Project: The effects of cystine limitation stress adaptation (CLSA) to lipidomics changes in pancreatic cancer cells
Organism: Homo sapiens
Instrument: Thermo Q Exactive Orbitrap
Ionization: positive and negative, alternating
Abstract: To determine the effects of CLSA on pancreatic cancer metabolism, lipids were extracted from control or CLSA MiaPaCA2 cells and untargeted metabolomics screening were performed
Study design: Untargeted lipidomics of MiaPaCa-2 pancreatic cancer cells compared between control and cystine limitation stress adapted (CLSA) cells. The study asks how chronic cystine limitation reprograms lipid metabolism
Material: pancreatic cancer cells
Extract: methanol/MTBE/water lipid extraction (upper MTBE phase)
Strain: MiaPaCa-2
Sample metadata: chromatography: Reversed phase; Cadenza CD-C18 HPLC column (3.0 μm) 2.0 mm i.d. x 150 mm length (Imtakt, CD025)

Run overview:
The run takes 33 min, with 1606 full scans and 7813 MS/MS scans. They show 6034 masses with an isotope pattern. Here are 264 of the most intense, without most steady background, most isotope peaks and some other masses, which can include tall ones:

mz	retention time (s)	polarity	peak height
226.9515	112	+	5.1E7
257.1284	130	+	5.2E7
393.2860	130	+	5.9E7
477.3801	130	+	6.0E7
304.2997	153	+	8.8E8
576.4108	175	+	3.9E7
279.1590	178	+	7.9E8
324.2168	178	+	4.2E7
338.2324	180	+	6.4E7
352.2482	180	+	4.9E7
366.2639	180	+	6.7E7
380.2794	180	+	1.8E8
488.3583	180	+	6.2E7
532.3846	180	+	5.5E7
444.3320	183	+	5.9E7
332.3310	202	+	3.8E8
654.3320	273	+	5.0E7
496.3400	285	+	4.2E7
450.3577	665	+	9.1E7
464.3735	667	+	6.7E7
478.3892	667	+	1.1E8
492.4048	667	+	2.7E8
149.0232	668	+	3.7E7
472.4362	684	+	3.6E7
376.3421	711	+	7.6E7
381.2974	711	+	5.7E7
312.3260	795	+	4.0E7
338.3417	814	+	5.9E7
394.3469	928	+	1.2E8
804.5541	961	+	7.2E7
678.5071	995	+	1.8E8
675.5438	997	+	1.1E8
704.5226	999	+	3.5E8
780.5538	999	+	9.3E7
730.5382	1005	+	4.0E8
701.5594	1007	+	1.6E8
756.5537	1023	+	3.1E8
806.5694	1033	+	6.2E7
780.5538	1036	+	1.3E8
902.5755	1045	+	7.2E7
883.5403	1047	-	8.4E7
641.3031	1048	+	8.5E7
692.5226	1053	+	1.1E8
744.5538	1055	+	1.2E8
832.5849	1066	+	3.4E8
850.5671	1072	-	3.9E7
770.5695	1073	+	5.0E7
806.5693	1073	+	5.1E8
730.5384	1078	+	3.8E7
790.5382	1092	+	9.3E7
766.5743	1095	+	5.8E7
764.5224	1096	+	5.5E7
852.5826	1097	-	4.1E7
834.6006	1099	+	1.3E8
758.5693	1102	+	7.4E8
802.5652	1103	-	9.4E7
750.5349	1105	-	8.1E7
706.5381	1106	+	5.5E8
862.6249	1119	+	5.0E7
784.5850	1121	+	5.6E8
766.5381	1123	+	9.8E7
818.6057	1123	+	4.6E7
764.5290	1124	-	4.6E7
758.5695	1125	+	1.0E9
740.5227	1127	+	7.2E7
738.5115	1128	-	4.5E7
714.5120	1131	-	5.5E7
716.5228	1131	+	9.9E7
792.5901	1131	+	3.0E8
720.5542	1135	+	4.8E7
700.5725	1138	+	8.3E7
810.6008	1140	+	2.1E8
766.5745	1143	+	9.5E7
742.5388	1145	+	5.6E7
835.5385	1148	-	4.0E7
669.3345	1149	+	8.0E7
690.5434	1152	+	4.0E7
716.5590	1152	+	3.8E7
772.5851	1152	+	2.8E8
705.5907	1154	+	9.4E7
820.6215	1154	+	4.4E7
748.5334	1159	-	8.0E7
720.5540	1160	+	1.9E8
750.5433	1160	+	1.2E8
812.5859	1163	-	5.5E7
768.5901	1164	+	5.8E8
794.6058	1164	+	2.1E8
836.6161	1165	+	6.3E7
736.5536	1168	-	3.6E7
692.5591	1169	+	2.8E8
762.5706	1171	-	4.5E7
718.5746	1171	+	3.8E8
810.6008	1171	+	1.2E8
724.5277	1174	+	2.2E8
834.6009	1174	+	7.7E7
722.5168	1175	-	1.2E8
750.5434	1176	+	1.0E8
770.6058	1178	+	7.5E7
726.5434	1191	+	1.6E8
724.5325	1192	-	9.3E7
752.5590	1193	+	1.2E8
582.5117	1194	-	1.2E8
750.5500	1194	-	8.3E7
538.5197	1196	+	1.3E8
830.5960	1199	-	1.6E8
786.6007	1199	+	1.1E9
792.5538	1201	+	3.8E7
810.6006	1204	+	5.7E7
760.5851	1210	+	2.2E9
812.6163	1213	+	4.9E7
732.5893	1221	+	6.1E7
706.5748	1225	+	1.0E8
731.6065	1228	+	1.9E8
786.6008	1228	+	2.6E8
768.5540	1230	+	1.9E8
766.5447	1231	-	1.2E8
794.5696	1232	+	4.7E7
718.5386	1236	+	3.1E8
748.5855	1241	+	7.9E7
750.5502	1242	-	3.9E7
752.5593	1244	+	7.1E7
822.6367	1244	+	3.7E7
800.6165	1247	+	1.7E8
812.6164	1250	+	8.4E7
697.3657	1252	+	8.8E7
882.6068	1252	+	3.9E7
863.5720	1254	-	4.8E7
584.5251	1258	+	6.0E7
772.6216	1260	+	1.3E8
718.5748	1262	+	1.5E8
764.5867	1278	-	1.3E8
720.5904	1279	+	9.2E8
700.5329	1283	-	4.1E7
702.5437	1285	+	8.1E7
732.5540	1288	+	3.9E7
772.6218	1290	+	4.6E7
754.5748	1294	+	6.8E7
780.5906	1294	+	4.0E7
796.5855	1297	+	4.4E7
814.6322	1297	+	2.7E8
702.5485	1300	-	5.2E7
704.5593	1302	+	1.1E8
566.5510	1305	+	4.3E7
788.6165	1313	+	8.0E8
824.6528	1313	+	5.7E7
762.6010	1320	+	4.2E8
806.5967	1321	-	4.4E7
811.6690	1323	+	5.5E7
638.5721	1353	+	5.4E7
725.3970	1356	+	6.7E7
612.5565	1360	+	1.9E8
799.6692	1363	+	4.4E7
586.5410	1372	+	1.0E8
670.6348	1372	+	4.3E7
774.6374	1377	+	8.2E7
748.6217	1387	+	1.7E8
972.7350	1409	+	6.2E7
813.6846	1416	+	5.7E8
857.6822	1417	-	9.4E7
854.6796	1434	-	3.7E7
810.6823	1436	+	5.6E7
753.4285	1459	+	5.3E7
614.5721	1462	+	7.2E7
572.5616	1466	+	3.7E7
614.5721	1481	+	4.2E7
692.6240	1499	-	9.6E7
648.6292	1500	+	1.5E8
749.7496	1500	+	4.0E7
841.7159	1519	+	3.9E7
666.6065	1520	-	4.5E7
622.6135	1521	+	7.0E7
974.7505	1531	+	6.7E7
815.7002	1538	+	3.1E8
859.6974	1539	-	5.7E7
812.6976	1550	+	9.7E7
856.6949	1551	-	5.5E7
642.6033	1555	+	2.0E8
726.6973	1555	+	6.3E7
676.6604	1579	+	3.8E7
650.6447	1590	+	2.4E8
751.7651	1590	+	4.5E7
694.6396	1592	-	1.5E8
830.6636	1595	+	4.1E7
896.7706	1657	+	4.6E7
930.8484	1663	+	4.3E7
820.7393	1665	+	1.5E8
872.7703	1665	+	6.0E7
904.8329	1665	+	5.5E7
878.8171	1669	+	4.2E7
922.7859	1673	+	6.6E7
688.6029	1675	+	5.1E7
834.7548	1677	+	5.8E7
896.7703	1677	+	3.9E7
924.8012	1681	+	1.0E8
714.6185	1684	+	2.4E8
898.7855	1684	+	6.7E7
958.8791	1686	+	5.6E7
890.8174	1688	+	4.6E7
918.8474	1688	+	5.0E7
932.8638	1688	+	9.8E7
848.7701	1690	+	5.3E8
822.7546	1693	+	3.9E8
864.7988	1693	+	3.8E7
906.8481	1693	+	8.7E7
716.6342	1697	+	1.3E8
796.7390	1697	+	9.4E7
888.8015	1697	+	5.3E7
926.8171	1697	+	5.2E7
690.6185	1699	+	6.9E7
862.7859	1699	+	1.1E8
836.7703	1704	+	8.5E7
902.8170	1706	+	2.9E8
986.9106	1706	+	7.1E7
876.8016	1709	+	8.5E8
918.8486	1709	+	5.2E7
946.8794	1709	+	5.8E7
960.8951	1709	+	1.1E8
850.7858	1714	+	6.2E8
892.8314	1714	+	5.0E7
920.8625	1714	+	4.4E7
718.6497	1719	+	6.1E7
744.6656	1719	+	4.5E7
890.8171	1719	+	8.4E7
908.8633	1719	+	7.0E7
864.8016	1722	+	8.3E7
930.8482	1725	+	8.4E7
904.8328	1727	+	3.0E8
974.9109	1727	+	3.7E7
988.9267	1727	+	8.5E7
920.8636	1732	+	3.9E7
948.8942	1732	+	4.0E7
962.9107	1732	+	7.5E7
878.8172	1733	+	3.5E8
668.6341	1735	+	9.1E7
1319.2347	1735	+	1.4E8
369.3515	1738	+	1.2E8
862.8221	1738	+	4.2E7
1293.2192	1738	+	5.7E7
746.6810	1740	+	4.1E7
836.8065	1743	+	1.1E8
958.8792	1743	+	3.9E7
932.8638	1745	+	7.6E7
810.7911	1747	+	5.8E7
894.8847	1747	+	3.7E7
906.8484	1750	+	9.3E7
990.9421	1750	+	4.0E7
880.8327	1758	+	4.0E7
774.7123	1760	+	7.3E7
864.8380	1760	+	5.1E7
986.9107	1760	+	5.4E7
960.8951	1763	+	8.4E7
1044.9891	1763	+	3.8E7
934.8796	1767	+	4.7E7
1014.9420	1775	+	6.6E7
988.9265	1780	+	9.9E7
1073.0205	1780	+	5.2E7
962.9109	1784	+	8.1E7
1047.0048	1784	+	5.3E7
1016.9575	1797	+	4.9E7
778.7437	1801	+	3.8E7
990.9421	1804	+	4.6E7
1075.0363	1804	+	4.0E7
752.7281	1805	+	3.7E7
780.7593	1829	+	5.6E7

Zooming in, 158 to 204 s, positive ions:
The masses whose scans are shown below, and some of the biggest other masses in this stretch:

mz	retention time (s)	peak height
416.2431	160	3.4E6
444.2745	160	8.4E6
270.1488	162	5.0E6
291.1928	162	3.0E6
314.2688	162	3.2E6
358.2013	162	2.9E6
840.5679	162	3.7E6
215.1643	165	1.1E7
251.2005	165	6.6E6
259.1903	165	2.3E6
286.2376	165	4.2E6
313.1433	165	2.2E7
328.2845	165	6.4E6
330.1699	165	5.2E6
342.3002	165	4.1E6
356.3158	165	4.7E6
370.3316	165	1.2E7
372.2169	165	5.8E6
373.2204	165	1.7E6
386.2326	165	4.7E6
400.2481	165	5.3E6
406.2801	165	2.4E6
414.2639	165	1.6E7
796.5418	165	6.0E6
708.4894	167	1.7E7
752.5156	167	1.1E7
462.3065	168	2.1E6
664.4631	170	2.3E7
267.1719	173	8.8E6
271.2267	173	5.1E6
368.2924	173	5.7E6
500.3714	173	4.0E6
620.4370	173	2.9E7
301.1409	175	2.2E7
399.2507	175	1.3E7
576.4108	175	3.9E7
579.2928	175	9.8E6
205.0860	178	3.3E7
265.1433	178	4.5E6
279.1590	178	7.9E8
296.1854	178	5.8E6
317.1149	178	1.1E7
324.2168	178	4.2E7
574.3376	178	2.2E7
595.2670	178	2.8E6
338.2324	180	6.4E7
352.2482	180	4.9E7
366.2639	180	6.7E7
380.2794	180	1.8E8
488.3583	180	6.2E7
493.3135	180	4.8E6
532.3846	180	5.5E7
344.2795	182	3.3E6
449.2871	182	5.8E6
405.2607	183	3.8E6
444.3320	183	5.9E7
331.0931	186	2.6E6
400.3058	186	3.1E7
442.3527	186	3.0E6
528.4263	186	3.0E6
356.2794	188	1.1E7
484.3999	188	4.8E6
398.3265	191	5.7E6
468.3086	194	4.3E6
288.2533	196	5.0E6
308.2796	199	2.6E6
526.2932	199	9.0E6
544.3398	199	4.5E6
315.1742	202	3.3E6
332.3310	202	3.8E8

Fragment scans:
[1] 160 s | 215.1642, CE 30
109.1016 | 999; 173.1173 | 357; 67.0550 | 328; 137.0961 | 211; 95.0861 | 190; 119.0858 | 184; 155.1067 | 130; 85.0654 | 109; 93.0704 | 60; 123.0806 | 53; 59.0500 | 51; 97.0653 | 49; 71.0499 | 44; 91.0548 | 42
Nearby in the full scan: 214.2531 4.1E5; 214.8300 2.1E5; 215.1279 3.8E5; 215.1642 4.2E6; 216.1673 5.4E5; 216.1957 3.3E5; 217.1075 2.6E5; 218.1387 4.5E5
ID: Ion C12H23O3+, likely [M+H]+ of C12H22O3; structure open. (p = 0.96).
Annotated peaks:
173.1173 = C9H17O3+ loss of C3H6
155.1067 = C9H15O2+ loss of C3H8O
137.0961 = C9H13O+
119.0858 = C9H11+
109.1016 = C8H13+ loss of C4H10O3
97.0653 = C6H9O+ loss of C6H14O2
95.0861 = C7H11+ loss of C5H12O3
93.0704 = C7H9+
91.0548 = C7H7+
85.0654 = C5H9O+ loss of C7H14O2
71.0499 = C4H7O+ loss of C8H16O2
67.0550 = C5H7+ loss of C7H16O3
59.0500 = C3H7O+ loss of C9H16O2

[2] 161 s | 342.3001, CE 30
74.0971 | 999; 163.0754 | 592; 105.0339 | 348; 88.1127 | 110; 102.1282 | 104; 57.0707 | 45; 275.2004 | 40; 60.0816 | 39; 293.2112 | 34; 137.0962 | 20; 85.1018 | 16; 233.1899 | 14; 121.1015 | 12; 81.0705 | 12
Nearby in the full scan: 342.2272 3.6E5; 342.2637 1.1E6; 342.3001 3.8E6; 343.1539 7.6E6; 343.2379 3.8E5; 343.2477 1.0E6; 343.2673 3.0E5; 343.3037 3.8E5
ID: Ion formula probably C20H40NO3+. (p = 0.75).
Annotated peaks:
105.0339 = C7H5O+
102.1282 = C6H16N+
88.1127 = C5H14N+
74.0971 = C4H12N+
57.0707 = C4H9+

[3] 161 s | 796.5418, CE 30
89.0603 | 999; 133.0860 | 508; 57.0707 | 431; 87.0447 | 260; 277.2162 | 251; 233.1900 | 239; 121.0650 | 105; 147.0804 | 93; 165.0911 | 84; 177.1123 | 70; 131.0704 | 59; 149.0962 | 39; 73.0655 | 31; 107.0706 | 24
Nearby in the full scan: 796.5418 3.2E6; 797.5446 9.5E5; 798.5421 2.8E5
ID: Ion C40H78NO14+, likely [M+NH4]+ of C40H74O14; structure open. (p = 0.98). Class: Benzene and substituted derivatives.
Annotated peaks:
277.2162 = C18H29O2+
233.1900 = C16H25O+
177.1123 = C8H17O4+
165.0911 = C10H13O2+
147.0804 = C10H11O+
133.0860 = C6H13O3+
131.0704 = C6H11O3+
121.0650 = C8H9O+
89.0603 = C4H9O2+
87.0447 = C4H7O2+
57.0707 = C4H9+
Structure candidates for C40H74O14 [M+NH4]+, most likely first:
Triton X-100.13, CC(C)(C)CC(C)(C)c1ccc(OCCOCCOCCOCCOCCOCCOCCOCCOCCOCCOCCOCCOCCO)cc1: 0.48
CCCCCCCCc1ccc(OCCOCCOCCOCCOCCOCCOCCOCCOCCOCCOCCOCCOCCO)cc1: 0.15
something else: 0.37

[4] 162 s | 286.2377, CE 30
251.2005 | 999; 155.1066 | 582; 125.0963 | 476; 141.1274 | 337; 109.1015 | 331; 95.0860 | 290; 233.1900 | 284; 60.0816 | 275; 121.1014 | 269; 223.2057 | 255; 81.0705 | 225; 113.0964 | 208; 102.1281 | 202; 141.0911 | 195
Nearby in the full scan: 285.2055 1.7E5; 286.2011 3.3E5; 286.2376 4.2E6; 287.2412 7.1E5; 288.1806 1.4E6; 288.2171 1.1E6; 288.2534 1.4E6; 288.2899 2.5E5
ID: Ion formula C16H32NO3+; adduct and structure open. (p = 0.99).
Annotated peaks:
251.2005 = C16H27O2+ loss of H2O + NH3
233.1900 = C16H25O+ loss of 2 H2O + NH3
223.2057 = C15H27O+ loss of CH5NO2
155.1066 = C9H15O2+ loss of C7H17NO
141.1274 = C9H17O+ loss of C7H15NO2
141.0911 = C8H13O2+ loss of C8H19NO
125.0963 = C8H13O+ loss of C8H19NO2
121.1014 = C9H13+
113.0964 = C7H13O+ loss of C9H19NO2
109.1015 = C8H13+ loss of C8H19NO3
95.0860 = C7H11+ loss of C9H21NO3
81.0705 = C6H9+

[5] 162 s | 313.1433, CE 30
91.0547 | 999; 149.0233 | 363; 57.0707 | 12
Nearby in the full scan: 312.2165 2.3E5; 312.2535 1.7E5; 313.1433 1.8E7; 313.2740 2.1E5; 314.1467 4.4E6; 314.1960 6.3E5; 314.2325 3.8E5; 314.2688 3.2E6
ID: [M+H]+ of C19H20O4; probably Benzyl butyl phthalate, CCCCOC(=O)c1ccccc1C(=O)OCc1ccccc1 or a near isomer. (p = 0.81). Class: Benzene and substituted derivatives.
Annotated peaks:
149.0233 = C8H5O3+ loss of C11H16O
91.0547 = C7H7+

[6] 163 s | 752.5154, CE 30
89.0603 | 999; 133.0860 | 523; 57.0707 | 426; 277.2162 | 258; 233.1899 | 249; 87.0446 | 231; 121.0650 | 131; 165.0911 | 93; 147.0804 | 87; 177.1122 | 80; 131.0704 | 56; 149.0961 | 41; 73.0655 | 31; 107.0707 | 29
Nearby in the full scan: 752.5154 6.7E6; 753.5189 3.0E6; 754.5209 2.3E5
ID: Likely CC(C)(C)CC(C)(C)c1ccc(OCCOCCOCCOCCOCCOCCOCCOCCOCCOCCOCCOCCO)cc1 (C38H70O13, [M+NH4]+). (p = 0.75). Class: Benzene and substituted derivatives.
Annotated peaks:
277.2162 = C18H29O2+ (piece *CCOCCOc1ccc(C(C)(C)CC(C)(C)C)cc1)
233.1899 = C16H25O+ (piece *CCOc1ccc(C(C)(C)CC(C)(C)C)cc1)
177.1122 = C8H17O4+ (piece *CCOCCOCCOCCO)
165.0911 = C10H13O2+
149.0961 = C10H13O+
147.0804 = C10H11O+
133.0860 = C6H13O3+ (piece *CCOCCOCCO)
131.0704 = C6H11O3+
121.0650 = C8H9O+
89.0603 = C4H9O2+ (piece *CCOCCO)
87.0446 = C4H7O2+
57.0707 = C4H9+ (piece *C(C)(C)C)
Structure candidates for C38H70O13 [M+NH4]+, most likely first:
CC(C)(C)CC(C)(C)c1ccc(OCCOCCOCCOCCOCCOCCOCCOCCOCCOCCOCCOCCO)cc1: 0.75
CCCCCCCCc1ccc(OCCOCCOCCOCCOCCOCCOCCOCCOCCOCCOCCOCCO)cc1: 0.04
something else: 0.21

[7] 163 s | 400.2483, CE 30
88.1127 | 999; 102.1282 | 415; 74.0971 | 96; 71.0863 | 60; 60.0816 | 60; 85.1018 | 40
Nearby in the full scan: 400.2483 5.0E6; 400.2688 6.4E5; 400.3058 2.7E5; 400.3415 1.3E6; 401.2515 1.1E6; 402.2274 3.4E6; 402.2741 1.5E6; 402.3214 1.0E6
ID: Level 4: C24H34NO4+.
Annotated peaks:
102.1282 = C6H16N+
88.1127 = C5H14N+
85.1018 = C6H13+
74.0971 = C4H12N+
71.0863 = C5H11+
60.0816 = C3H10N+

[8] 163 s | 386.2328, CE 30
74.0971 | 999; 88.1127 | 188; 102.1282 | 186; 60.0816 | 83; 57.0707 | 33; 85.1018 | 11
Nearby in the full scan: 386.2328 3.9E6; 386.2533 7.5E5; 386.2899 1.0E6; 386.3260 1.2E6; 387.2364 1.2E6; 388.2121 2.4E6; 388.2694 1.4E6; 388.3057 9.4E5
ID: Ranked ion formulas (unconfirmed): C23H32NO4+, score 0.86. Assuming C23H32NO4+: peaks explained: 102.1282 C6H16N+, 88.1127 C5H14N+, 74.0971 C4H12N+, 60.0816 C3H10N+.

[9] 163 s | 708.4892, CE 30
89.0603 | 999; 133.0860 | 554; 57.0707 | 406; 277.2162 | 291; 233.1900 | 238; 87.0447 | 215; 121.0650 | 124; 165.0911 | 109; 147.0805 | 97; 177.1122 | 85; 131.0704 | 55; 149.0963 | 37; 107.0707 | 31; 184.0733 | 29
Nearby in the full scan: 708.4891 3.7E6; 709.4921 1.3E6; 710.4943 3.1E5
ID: Likely Octoxynol-11, CC(C)(C)CC(C)(C)c1ccc(OCCOCCOCCOCCOCCOCCOCCOCCOCCOCCOCCO)cc1 (C36H66O12, [M+NH4]+). (p = 0.76). Class: Benzene and substituted derivatives.
Annotated peaks:
277.2162 = C18H29O2+ (piece *CCOCCOc1ccc(C(C)(C)CC(C)(C)C)cc1)
233.1900 = C16H25O+ (piece *CCOc1ccc(C(C)(C)CC(C)(C)C)cc1)
177.1122 = C8H17O4+ (piece *CCOCCOCCOCCO)
165.0911 = C10H13O2+
147.0805 = C10H11O+
133.0860 = C6H13O3+ (piece *CCOCCOCCO)
131.0704 = C6H11O3+
121.0650 = C8H9O+
89.0603 = C4H9O2+ (piece *CCOCCO)
87.0447 = C4H7O2+
57.0707 = C4H9+ (piece *C(C)(C)C)
Structure candidates for C36H66O12 [M+NH4]+, most likely first:
Octoxynol-11, CC(C)(C)CC(C)(C)c1ccc(OCCOCCOCCOCCOCCOCCOCCOCCOCCOCCOCCO)cc1: 0.76
CCCCCCCCc1ccc(OCCOCCOCCOCCOCCOCCOCCOCCOCCOCCOCCO)cc1: 0.03
something else: 0.21

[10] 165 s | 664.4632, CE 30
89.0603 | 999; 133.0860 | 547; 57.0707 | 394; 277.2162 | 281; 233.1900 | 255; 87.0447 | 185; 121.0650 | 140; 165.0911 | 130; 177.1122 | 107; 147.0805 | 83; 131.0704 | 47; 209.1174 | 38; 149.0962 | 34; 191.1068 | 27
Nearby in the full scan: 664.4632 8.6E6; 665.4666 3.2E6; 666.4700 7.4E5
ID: Ion C34H66NO11+, likely [M+NH4]+ of C34H62O11; structure open. (p = 0.99).
Annotated peaks:
277.2162 = C18H29O2+
233.1900 = C16H25O+
177.1122 = C8H17O4+
165.0911 = C10H13O2+
147.0805 = C10H11O+
133.0860 = C6H13O3+
131.0704 = C6H11O3+
121.0650 = C8H9O+
89.0603 = C4H9O2+
87.0447 = C4H7O2+
57.0707 = C4H9+
Structure candidates for C34H62O11 [M+NH4]+, most likely first:
Oxtoxynol-10, CC(C)(C)CC(C)(C)c1ccc(OCCOCCOCCOCCOCCOCCOCCOCCOCCOCCO)cc1: 0.48
CCCCCCCCc1ccc(OCCOCCOCCOCCOCCOCCOCCOCCOCCOCCO)cc1: 0.10
something else: 0.42

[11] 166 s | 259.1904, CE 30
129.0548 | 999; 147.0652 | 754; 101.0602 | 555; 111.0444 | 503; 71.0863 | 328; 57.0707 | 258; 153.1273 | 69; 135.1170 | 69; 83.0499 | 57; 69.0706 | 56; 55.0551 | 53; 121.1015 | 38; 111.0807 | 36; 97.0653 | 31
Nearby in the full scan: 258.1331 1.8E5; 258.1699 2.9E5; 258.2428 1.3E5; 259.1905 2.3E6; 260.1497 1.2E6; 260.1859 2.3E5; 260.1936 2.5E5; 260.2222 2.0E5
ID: [M+H]+ of C14H26O4; probably Mono(2-ethylhexyl) adipate, CCCCC(CC)COC(=O)CCCCC(=O)O or a near isomer. (p = 0.82). Class: Fatty Acyls.
Annotated peaks:
153.1273 = C10H17O+ loss of C4H10O3
147.0652 = C6H11O4+ loss of C8H16
135.1170 = C10H15+
129.0548 = C6H9O3+ loss of C8H18O
111.0444 = C6H7O2+
101.0602 = C5H9O2+ loss of C9H18O2
83.0499 = C5H7O+ loss of C9H20O3
71.0863 = C5H11+ loss of C9H16O4
69.0706 = C5H9+ loss of C9H18O4
57.0707 = C4H9+
55.0551 = C4H7+
Structure candidates for C14H26O4 [M+H]+, most likely first:
Mono(2-ethylhexyl) adipate, CCCCC(CC)COC(=O)CCCCC(=O)O: 0.40
Diisobutyl adipate, CC(C)COC(=O)CCCCC(=O)OCC(C)C: 0.04
something else: 0.56

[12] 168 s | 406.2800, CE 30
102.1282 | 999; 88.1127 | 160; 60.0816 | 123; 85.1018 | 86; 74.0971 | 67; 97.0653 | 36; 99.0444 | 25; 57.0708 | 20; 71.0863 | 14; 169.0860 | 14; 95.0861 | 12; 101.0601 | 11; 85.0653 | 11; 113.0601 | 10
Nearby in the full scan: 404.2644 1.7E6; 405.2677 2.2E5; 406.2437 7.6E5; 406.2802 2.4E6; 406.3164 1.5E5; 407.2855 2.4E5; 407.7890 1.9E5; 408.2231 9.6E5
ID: Small ions: 102.1282 C6H16N+, 88.1127 C5H14N+, 85.1018 C6H13+, 74.0971 C4H12N+. Ranked ion formulas (unconfirmed): C20H40NO7+, score 0.89.

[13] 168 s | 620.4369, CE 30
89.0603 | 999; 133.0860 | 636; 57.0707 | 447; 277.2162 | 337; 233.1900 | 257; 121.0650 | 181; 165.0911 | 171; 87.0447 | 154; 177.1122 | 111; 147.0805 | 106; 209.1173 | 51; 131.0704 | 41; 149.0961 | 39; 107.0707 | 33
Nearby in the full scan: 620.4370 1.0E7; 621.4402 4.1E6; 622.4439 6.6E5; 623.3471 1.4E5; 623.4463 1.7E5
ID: Ion C32H62NO10+, likely [M+NH4]+ of C32H58O10; structure open. (p = 0.99).
Annotated peaks:
277.2162 = C18H29O2+
233.1900 = C16H25O+
209.1173 = C12H17O3+
177.1122 = C8H17O4+
165.0911 = C10H13O2+
147.0805 = C10H11O+
133.0860 = C6H13O3+
131.0704 = C6H11O3+
121.0650 = C8H9O+
89.0603 = C4H9O2+
87.0447 = C4H7O2+
57.0707 = C4H9+
Structure candidates for C32H58O10 [M+NH4]+, most likely first:
Igepal CA, CC(C)(C)CC(C)(C)c1ccc(OCCOCCOCCOCCOCCOCCOCCOCCOCCO)cc1: 0.48
CCCCCCCCc1ccc(OCCOCCOCCOCCOCCOCCOCCOCCOCCO)cc1: 0.10
something else: 0.42

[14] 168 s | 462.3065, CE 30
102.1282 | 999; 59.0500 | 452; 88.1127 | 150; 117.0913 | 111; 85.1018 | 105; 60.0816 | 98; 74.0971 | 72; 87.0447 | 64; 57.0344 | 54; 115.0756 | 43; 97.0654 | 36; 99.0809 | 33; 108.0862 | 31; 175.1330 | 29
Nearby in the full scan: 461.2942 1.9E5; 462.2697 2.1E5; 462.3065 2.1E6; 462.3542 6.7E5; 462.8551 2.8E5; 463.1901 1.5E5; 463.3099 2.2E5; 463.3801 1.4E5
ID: Small ions: 117.0913 C6H13O2+, 102.1282 C6H16N+, 88.1127 C5H14N+, 87.0447 C4H7O2+, 85.1018 C6H13+, 74.0971 C4H12N+.

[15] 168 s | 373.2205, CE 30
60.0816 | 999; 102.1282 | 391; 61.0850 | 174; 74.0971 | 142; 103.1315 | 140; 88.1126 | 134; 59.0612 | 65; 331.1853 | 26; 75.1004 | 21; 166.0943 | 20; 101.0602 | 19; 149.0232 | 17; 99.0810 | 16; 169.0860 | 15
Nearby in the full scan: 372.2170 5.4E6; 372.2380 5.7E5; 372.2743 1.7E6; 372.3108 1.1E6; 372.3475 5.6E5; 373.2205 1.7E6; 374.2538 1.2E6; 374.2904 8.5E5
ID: Ion formula probably C22H30NO4+. The selected precursor is its M+1 isotope peak. (p = 0.80)

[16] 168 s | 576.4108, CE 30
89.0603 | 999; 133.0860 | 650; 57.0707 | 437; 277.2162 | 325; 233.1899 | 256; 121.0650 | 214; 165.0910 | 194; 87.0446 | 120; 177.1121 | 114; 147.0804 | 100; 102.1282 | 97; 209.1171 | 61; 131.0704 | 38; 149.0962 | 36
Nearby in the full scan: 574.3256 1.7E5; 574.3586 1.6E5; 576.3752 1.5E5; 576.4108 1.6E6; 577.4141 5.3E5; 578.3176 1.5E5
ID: [M+NH4]+ of C30H54O9; best candidate, uncertain: Anapoe-X-114, CC(C)(C)CC(C)(C)c1ccc(OCCOCCOCCOCCOCCOCCOCCOCCO)cc1. (p = 0.53).
Annotated peaks:
277.2162 = C18H29O2+
233.1899 = C16H25O+
209.1171 = C12H17O3+
177.1121 = C8H17O4+
165.0910 = C10H13O2+
147.0804 = C10H11O+
133.0860 = C6H13O3+
121.0650 = C8H9O+
89.0603 = C4H9O2+
87.0446 = C4H7O2+
57.0707 = C4H9+
Structure candidates for C30H54O9 [M+NH4]+, most likely first:
Anapoe-X-114, CC(C)(C)CC(C)(C)c1ccc(OCCOCCOCCOCCOCCOCCOCCOCCO)cc1: 0.53
CCCCCCCCc1ccc(OCCOCCOCCOCCOCCOCCOCCOCCO)cc1: 0.11
something else: 0.36

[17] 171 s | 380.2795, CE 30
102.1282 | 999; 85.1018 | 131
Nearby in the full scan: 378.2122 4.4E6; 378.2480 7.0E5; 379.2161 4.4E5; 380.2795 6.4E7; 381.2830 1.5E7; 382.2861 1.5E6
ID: Ion formula probably C22H38NO4+. (p = 0.82).
Annotated peaks:
102.1282 = C6H16N+
85.1018 = C6H13+

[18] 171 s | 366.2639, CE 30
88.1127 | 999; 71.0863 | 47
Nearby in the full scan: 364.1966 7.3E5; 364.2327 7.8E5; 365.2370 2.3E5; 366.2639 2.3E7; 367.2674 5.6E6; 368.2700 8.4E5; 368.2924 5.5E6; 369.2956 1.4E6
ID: Ion formula probably C21H36NO4+. (p = 0.74).
Annotated peaks:
88.1127 = C5H14N+
71.0863 = C5H11+

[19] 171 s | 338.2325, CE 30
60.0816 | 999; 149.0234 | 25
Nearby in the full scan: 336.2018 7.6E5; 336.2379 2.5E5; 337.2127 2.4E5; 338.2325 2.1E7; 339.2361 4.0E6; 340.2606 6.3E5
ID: Ion formula probably C19H32NO4+. (p = 0.54).
Annotated peaks:
60.0816 = C3H10N+

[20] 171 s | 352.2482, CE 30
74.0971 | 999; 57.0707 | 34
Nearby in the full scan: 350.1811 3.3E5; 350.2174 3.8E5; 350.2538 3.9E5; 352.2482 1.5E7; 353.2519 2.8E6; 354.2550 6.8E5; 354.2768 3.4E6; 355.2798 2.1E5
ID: Ion formula probably C20H34NO4+. (p = 0.88).
Annotated peaks:
74.0971 = C4H12N+
Structure candidates for C20H33NO4 [M+H]+, most likely first:
CCCCOc1cc(O)ccc1C(=O)OCC(C(C)C)N(CC)CC: 0.06
CCCOc1cc(O)ccc1C(=O)OCC(C(C)CC)N(CC)CC: 0.05
CCCCOc1cc(C(=O)OCC(C(C)C)N(CC)CC)ccc1O: 0.03
something else: 0.86

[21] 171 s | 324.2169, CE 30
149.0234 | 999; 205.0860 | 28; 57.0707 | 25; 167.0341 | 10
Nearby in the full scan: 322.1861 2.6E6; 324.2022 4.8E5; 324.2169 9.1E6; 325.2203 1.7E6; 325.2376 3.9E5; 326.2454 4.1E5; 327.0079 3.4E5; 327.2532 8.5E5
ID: Ion C18H30NO4+, likely [M+NH4]+ of C18H26O4; structure open. (p = 0.98). Class: Benzene and substituted derivatives.
Annotated peaks:
149.0234 = C8H5O3+
Structure candidates for C18H26O4 [M+NH4]+, most likely first:
1-O-butyl 2-O-hexyl benzene-1,2-dicarboxylate, CCCCCCOC(=O)c1ccccc1C(=O)OCCCC: 0.18
something else: 0.82

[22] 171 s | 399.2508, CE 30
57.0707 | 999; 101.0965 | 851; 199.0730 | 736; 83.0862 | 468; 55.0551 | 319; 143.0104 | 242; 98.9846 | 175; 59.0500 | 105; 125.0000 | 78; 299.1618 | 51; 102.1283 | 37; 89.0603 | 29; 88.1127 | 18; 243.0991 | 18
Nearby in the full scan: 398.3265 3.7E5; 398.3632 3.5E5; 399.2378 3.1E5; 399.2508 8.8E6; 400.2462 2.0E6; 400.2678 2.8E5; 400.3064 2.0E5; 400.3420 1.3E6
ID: Tri(butoxyethyl)phosphate, C18H39O7P, [M+H]+, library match (level 2). SMILES CCCCOCCOP(=O)(OCCOCCCC)OCCOCCCC. Class: Organic acids and derivatives / Organic phosphoric acids and derivatives.
Annotated peaks:
299.1618 = C12H28O6P+ loss of C6H12O
243.0991 = C8H20O6P+ loss of C10H20O
199.0730 = C6H16O5P+
143.0104 = C2H8O5P+
125.0000 = C2H6O4P+
101.0965 = C6H13O+
98.9846 = H4O4P+
89.0603 = C4H9O2+
83.0862 = C6H11+
59.0500 = C3H7O+
57.0707 = C4H9+
55.0551 = C4H7+

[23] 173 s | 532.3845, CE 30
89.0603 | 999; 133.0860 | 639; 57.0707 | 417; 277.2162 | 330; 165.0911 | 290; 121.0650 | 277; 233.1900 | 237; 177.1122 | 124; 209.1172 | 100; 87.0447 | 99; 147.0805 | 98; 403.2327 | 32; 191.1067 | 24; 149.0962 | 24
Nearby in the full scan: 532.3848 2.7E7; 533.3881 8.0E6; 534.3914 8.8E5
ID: Likely CC(C)(C)CC(C)(C)c1ccc(OCCOCCOCCOCCOCCOCCOCCO)cc1 (C28H50O8, [M+NH4]+). (p = 0.78).
Annotated peaks:
277.2162 = C18H29O2+ (piece *CCOCCOc1ccc(C(C)(C)CC(C)(C)C)cc1)
233.1900 = C16H25O+ (piece *CCOc1ccc(C(C)(C)CC(C)(C)C)cc1)
209.1172 = C12H17O3+
165.0911 = C10H13O2+
147.0805 = C10H11O+
121.0650 = C8H9O+
87.0447 = C4H7O2+
57.0707 = C4H9+ (piece *C(C)(C)C)
Structure candidates for C28H50O8 [M+NH4]+, most likely first:
CC(C)(C)CC(C)(C)c1ccc(OCCOCCOCCOCCOCCOCCOCCO)cc1: 0.78
something else: 0.22

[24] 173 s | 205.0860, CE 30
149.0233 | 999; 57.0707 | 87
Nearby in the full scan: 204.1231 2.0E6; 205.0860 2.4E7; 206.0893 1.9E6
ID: Ion formula C12H13O3+; adduct and structure open. (p = 0.94).
Annotated peaks:
149.0233 = C8H5O3+ loss of C4H8
57.0707 = C4H9+ loss of C8H4O3

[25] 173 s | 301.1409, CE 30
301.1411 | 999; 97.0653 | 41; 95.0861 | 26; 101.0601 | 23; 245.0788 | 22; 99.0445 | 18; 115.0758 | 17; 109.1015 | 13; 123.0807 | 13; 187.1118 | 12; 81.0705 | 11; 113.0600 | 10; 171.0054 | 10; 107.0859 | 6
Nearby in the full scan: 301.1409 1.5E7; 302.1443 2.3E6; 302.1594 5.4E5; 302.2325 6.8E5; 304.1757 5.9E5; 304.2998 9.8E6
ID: Ion C16H22NaO4+, likely [M+Na]+ of C16H22O4; structure open. (p = 0.94).
Annotated peaks:
301.1411 = C16H22NaO4+ (precursor)
245.0788 = C12H14NaO4+ loss of C4H8
187.1118 = C13H15O+ loss of C3H7NaO3
123.0807 = C8H11O+ loss of C8H11NaO3
115.0758 = C6H11O2+ loss of C10H11NaO2
113.0600 = C6H9O2+ loss of C10H13NaO2
109.1015 = C8H13+ loss of C8H9NaO4
107.0859 = C8H11+ loss of C8H11NaO4
101.0601 = C5H9O2+
99.0445 = C5H7O2+
97.0653 = C6H9O+
95.0861 = C7H11+
81.0705 = C6H9+

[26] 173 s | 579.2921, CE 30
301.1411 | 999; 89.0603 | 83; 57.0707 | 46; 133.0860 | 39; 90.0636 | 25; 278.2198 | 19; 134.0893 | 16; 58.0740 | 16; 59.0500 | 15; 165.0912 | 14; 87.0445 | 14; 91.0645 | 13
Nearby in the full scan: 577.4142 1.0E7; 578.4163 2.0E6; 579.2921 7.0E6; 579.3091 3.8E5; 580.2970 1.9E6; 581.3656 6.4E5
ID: Elutes with scan 25, and together they fit one molecule, C16H22O4, as [M+Na]+ there and [2M+Na]+ here. That would make the ion C32H44NaO8+.
Annotated peaks:
301.1411 = C16H22NaO4+
57.0707 = C4H9+

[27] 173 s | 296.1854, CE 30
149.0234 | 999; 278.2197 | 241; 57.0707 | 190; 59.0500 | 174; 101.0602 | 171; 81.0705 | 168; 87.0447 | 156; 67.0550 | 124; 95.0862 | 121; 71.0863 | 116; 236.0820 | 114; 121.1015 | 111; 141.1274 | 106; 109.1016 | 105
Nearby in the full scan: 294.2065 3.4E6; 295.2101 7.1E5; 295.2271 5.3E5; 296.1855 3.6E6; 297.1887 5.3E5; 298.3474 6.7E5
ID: Elutes with scan 25, and the two masses fit one molecule, C16H22O4, as [M+Na]+ there and [M+NH4]+ here. The ion is then C16H26NO4+.
Annotated peaks:
149.0234 = C8H5O3+
141.1274 = C9H17O+ loss of C7H9NO3
121.1015 = C9H13+ loss of C7H13NO4
109.1016 = C8H13+ loss of C8H13NO4
101.0602 = C5H9O2+ loss of C11H17NO2
95.0862 = C7H11+
87.0447 = C4H7O2+
81.0705 = C6H9+
71.0863 = C5H11+
67.0550 = C5H7+
59.0500 = C3H7O+
57.0707 = C4H9+
Structure candidates for C16H22O4 [M+NH4]+, most likely first:
Dibutyl phthalate, CCCCOC(=O)c1ccccc1C(=O)OCCCC: 0.08
Octyl hydrogen phthalate, CCCCCCCCOC(=O)c1ccccc1C(=O)O: 0.06
MEHP, CCCCC(CC)COC(=O)c1ccccc1C(=O)O: 0.05
something else: 0.81

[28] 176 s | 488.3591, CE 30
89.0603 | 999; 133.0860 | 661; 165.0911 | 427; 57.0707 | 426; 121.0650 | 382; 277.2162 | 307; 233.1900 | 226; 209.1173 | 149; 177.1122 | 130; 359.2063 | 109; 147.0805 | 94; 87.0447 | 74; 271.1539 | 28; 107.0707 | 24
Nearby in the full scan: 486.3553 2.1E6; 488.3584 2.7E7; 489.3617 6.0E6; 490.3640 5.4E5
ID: Likely CC(C)(C)CC(C)(C)c1ccc(OCCOCCOCCOCCOCCOCCO)cc1 (C26H46O7, [M+NH4]+). (p = 0.77). Class: Benzene and substituted derivatives.
Annotated peaks:
359.2063 = C18H31O7+ (piece *c1ccc(OCCOCCOCCOCCOCCOCCO)cc1)
233.1900 = C16H25O+ (piece *CCOc1ccc(C(C)(C)CC(C)(C)C)cc1)
209.1173 = C12H17O3+
165.0911 = C10H13O2+
147.0805 = C10H11O+
121.0650 = C8H9O+
87.0447 = C4H7O2+
57.0707 = C4H9+ (piece *C(C)(C)C)
Structure candidates for C26H46O7 [M+NH4]+, most likely first:
CC(C)(C)CC(C)(C)c1ccc(OCCOCCOCCOCCOCCOCCO)cc1: 0.77
something else: 0.23

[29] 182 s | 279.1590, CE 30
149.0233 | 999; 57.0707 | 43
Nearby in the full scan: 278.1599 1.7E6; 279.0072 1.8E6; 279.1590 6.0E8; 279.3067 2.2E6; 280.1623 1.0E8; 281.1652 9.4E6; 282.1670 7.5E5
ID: Elutes with scan 25, and the two masses fit one molecule, C16H22O4, as [M+Na]+ there and [M+H]+ here. [M+H]+ of C16H22O4; a weak lead is Dibutyl phthalate, CCCCOC(=O)c1ccccc1C(=O)OCCCC or something close to it. (p = 0.61). Class: Benzene and substituted derivatives.
Annotated peaks:
149.0233 = C8H5O3+ loss of C8H18O
57.0707 = C4H9+
Structure candidates for C16H22O4 [M+H]+, most likely first:
Dibutyl phthalate, CCCCOC(=O)c1ccccc1C(=O)OCCCC: 0.41
Diisobutyl phthalate, CC(C)COC(=O)c1ccccc1C(=O)OCC(C)C: 0.11
Octyl hydrogen phthalate, CCCCCCCCOC(=O)c1ccccc1C(=O)O: 0.08
something else: 0.40

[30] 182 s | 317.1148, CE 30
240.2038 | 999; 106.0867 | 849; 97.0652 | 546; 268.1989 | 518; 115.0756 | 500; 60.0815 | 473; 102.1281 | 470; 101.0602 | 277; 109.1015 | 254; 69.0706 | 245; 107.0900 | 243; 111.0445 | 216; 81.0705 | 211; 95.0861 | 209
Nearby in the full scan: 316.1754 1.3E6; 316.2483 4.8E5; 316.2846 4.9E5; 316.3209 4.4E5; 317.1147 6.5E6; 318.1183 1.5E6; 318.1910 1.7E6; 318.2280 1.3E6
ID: Comes out with scan 29, and together they fit one molecule, C16H22O4, as [M+H]+ there and [M+K]+ here. So this ion is probably C16H22KO4+.

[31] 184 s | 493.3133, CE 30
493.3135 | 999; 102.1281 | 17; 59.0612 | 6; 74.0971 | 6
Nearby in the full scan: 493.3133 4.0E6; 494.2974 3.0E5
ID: Appears at about the same time as scan 28, and together they fit one molecule, C26H46O7, as [M+NH4]+ there and [M+Na]+ here. So this ion is probably C26H46NaO7+.

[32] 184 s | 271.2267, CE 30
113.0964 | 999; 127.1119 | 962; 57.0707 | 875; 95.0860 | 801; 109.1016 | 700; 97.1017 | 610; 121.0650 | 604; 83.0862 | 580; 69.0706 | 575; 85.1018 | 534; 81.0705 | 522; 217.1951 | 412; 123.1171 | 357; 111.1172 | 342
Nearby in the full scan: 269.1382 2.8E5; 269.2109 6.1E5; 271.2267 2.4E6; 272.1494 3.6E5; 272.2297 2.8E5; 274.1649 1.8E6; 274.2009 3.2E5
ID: Ion formula C16H31O3+; adduct and structure open. (p = 1.00).
Annotated peaks:
217.1951 = C16H25+ loss of 3 H2O
127.1119 = C8H15O+ loss of C8H16O2
123.1171 = C9H15+ loss of C7H16O3
121.0650 = C8H9O+
113.0964 = C7H13O+ loss of C9H18O2
111.1172 = C8H15+ loss of C8H16O3
109.1016 = C8H13+ loss of C8H18O3
97.1017 = C7H13+ loss of C9H18O3
95.0860 = C7H11+ loss of C9H20O3
85.1018 = C6H13+ loss of C10H18O3
83.0862 = C6H11+ loss of C10H20O3
81.0705 = C6H9+ loss of C10H22O3
69.0706 = C5H9+
57.0707 = C4H9+

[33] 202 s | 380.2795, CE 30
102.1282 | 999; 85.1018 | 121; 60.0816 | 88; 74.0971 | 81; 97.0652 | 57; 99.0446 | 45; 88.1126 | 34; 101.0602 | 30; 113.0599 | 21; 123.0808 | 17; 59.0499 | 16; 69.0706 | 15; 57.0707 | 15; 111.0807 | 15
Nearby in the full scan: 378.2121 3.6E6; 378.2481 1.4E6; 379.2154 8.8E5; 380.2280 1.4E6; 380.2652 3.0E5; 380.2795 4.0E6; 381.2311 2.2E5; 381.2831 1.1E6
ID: Ion formula C22H38NO4+; adduct and structure open. (p = 0.93).
Annotated peaks:
102.1282 = C6H16N+
99.0446 = C5H7O2+
97.0652 = C6H9O+
85.1018 = C6H13+
74.0971 = C4H12N+
60.0816 = C3H10N+

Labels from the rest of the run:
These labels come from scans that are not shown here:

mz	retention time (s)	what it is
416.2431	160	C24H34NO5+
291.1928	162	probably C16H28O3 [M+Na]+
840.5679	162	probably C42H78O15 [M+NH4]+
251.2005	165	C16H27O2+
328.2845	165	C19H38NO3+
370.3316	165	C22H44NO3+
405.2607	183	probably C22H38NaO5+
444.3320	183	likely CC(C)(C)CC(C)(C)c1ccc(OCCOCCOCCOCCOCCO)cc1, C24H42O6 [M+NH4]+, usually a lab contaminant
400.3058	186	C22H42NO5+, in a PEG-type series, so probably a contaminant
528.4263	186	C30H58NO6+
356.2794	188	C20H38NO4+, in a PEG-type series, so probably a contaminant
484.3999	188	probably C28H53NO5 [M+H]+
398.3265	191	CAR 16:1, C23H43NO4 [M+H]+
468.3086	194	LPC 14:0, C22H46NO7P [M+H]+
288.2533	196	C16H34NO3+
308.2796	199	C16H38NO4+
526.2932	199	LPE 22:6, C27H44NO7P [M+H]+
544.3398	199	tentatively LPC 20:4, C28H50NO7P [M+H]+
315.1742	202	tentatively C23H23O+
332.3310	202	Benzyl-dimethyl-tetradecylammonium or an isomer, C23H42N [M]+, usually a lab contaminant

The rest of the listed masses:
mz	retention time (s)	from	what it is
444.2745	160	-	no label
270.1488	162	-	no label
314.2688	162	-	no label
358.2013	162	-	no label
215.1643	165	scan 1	probably C12H22O3 [M+H]+
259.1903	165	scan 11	likely Mono(2-ethylhexyl) adipate or an isomer, C14H26O4 [M+H]+, usually a lab contaminant
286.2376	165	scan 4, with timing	probably [M+NH4]+ of the molecule that gives 291.1928 (C16H28O3)
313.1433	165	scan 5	likely Benzyl butyl phthalate or an isomer, C19H20O4 [M+H]+, usually a lab contaminant
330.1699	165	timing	probably [M+NH4]+ of the molecule that gives 313.1433 (likely Benzyl butyl phthalate or an isomer), usually a lab contaminant
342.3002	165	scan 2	tentatively C20H40NO3+
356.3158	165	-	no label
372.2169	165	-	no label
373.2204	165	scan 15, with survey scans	probably an isotope peak of 372.2169
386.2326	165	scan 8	no label
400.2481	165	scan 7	C24H34NO4+
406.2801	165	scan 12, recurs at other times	no label (perhaps background, or a peak's tail)
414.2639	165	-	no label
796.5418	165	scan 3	probably C40H74O14 [M+NH4]+, in a PEG-type series, so probably a contaminant
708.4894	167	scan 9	likely Octoxynol-11, C36H66O12 [M+NH4]+, usually a lab contaminant
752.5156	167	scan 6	likely CC(C)(C)CC(C)(C)c1ccc(OCCOCCOCCOCCOCCOCCOCCOCCOCCOCCOCCOCCO)cc1, C38H70O13 [M+NH4]+, usually a lab contaminant
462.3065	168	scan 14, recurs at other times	no label (perhaps background, or a peak's tail)
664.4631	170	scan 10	probably C34H62O11 [M+NH4]+, in a PEG-type series, so probably a contaminant
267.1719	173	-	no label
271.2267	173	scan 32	C16H31O3+
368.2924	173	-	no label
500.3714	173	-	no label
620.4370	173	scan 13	probably C32H58O10 [M+NH4]+, in a PEG-type series, so probably a contaminant
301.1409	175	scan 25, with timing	probably [M+Na]+ of the molecule that gives 279.1590 (tentatively Dibutyl phthalate or an isomer), usually a lab contaminant
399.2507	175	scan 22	putatively Tri(butoxyethyl)phosphate, C18H39O7P [M+H]+, usually a lab contaminant
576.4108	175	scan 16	tentatively Anapoe-X-114, C30H54O9 [M+NH4]+, usually a lab contaminant
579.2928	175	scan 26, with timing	probably [2M+Na]+ of the molecule that gives 279.1590 (tentatively Dibutyl phthalate or an isomer), usually a lab contaminant
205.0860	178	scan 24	C12H13O3+
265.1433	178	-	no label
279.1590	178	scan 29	tentatively Dibutyl phthalate or an isomer, C16H22O4 [M+H]+, usually a lab contaminant
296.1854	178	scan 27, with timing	probably [M+NH4]+ of the molecule that gives 279.1590 (tentatively Dibutyl phthalate or an isomer), usually a lab contaminant
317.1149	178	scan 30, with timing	probably [M+K]+ of the molecule that gives 279.1590 (tentatively Dibutyl phthalate or an isomer), usually a lab contaminant
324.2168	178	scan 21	probably C18H26O4 [M+NH4]+
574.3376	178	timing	probably [2M+NH4]+ of the molecule that gives 279.1590 (tentatively Dibutyl phthalate or an isomer), usually a lab contaminant
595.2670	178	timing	probably [2M+K]+ of the molecule that gives 279.1590 (tentatively Dibutyl phthalate or an isomer), usually a lab contaminant
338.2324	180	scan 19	tentatively C19H32NO4+
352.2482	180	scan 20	tentatively C20H34NO4+
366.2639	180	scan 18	tentatively C21H36NO4+
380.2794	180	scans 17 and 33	tentatively C22H38NO4+
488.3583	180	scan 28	likely CC(C)(C)CC(C)(C)c1ccc(OCCOCCOCCOCCOCCOCCO)cc1, C26H46O7 [M+NH4]+, usually a lab contaminant
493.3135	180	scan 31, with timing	probably [M+Na]+ of the molecule that gives 488.3583 (C26H46O7), usually a lab contaminant
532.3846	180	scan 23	likely CC(C)(C)CC(C)(C)c1ccc(OCCOCCOCCOCCOCCOCCOCCO)cc1, C28H50O8 [M+NH4]+, usually a lab contaminant
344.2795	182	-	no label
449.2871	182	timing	probably [M+Na]+ of the molecule that gives 444.3320 (likely CC(C)(C)CC(C)(C)c1ccc(OCCOCCOCCOCCOCCO)cc1), usually a lab contaminant
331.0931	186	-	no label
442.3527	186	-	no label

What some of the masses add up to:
- At 162 s, 2 masses probably come from one molecule, C16H28O3: 291.1928 [M+Na]+ and 286.2376 [M+NH4]+.
- At 165 s, 2 masses probably come from one molecule, likely Benzyl butyl phthalate or an isomer (C19H20O4), usually a lab contaminant: 313.1433 [M+H]+ and 330.1699 [M+NH4]+.
- At 178 s, 7 masses probably come from one molecule, tentatively Dibutyl phthalate or an isomer (C16H22O4), usually a lab contaminant: 279.1590 [M+H]+, 301.1409 [M+Na]+, 296.1854 [M+NH4]+, 317.1149 [M+K]+, 579.2928 [2M+Na]+, 574.3376 [2M+NH4]+ and 595.2670 [2M+K]+.
- At 180 s, 2 masses probably come from one molecule, likely CC(C)(C)CC(C)(C)c1ccc(OCCOCCOCCOCCOCCOCCO)cc1 (C26H46O7), usually a lab contaminant: 488.3583 [M+NH4]+ and 493.3135 [M+Na]+.
- At 183 s, 2 masses probably come from one molecule, likely CC(C)(C)CC(C)(C)c1ccc(OCCOCCOCCOCCOCCO)cc1 (C24H42O6), usually a lab contaminant: 444.3320 [M+NH4]+ and 449.2871 [M+Na]+.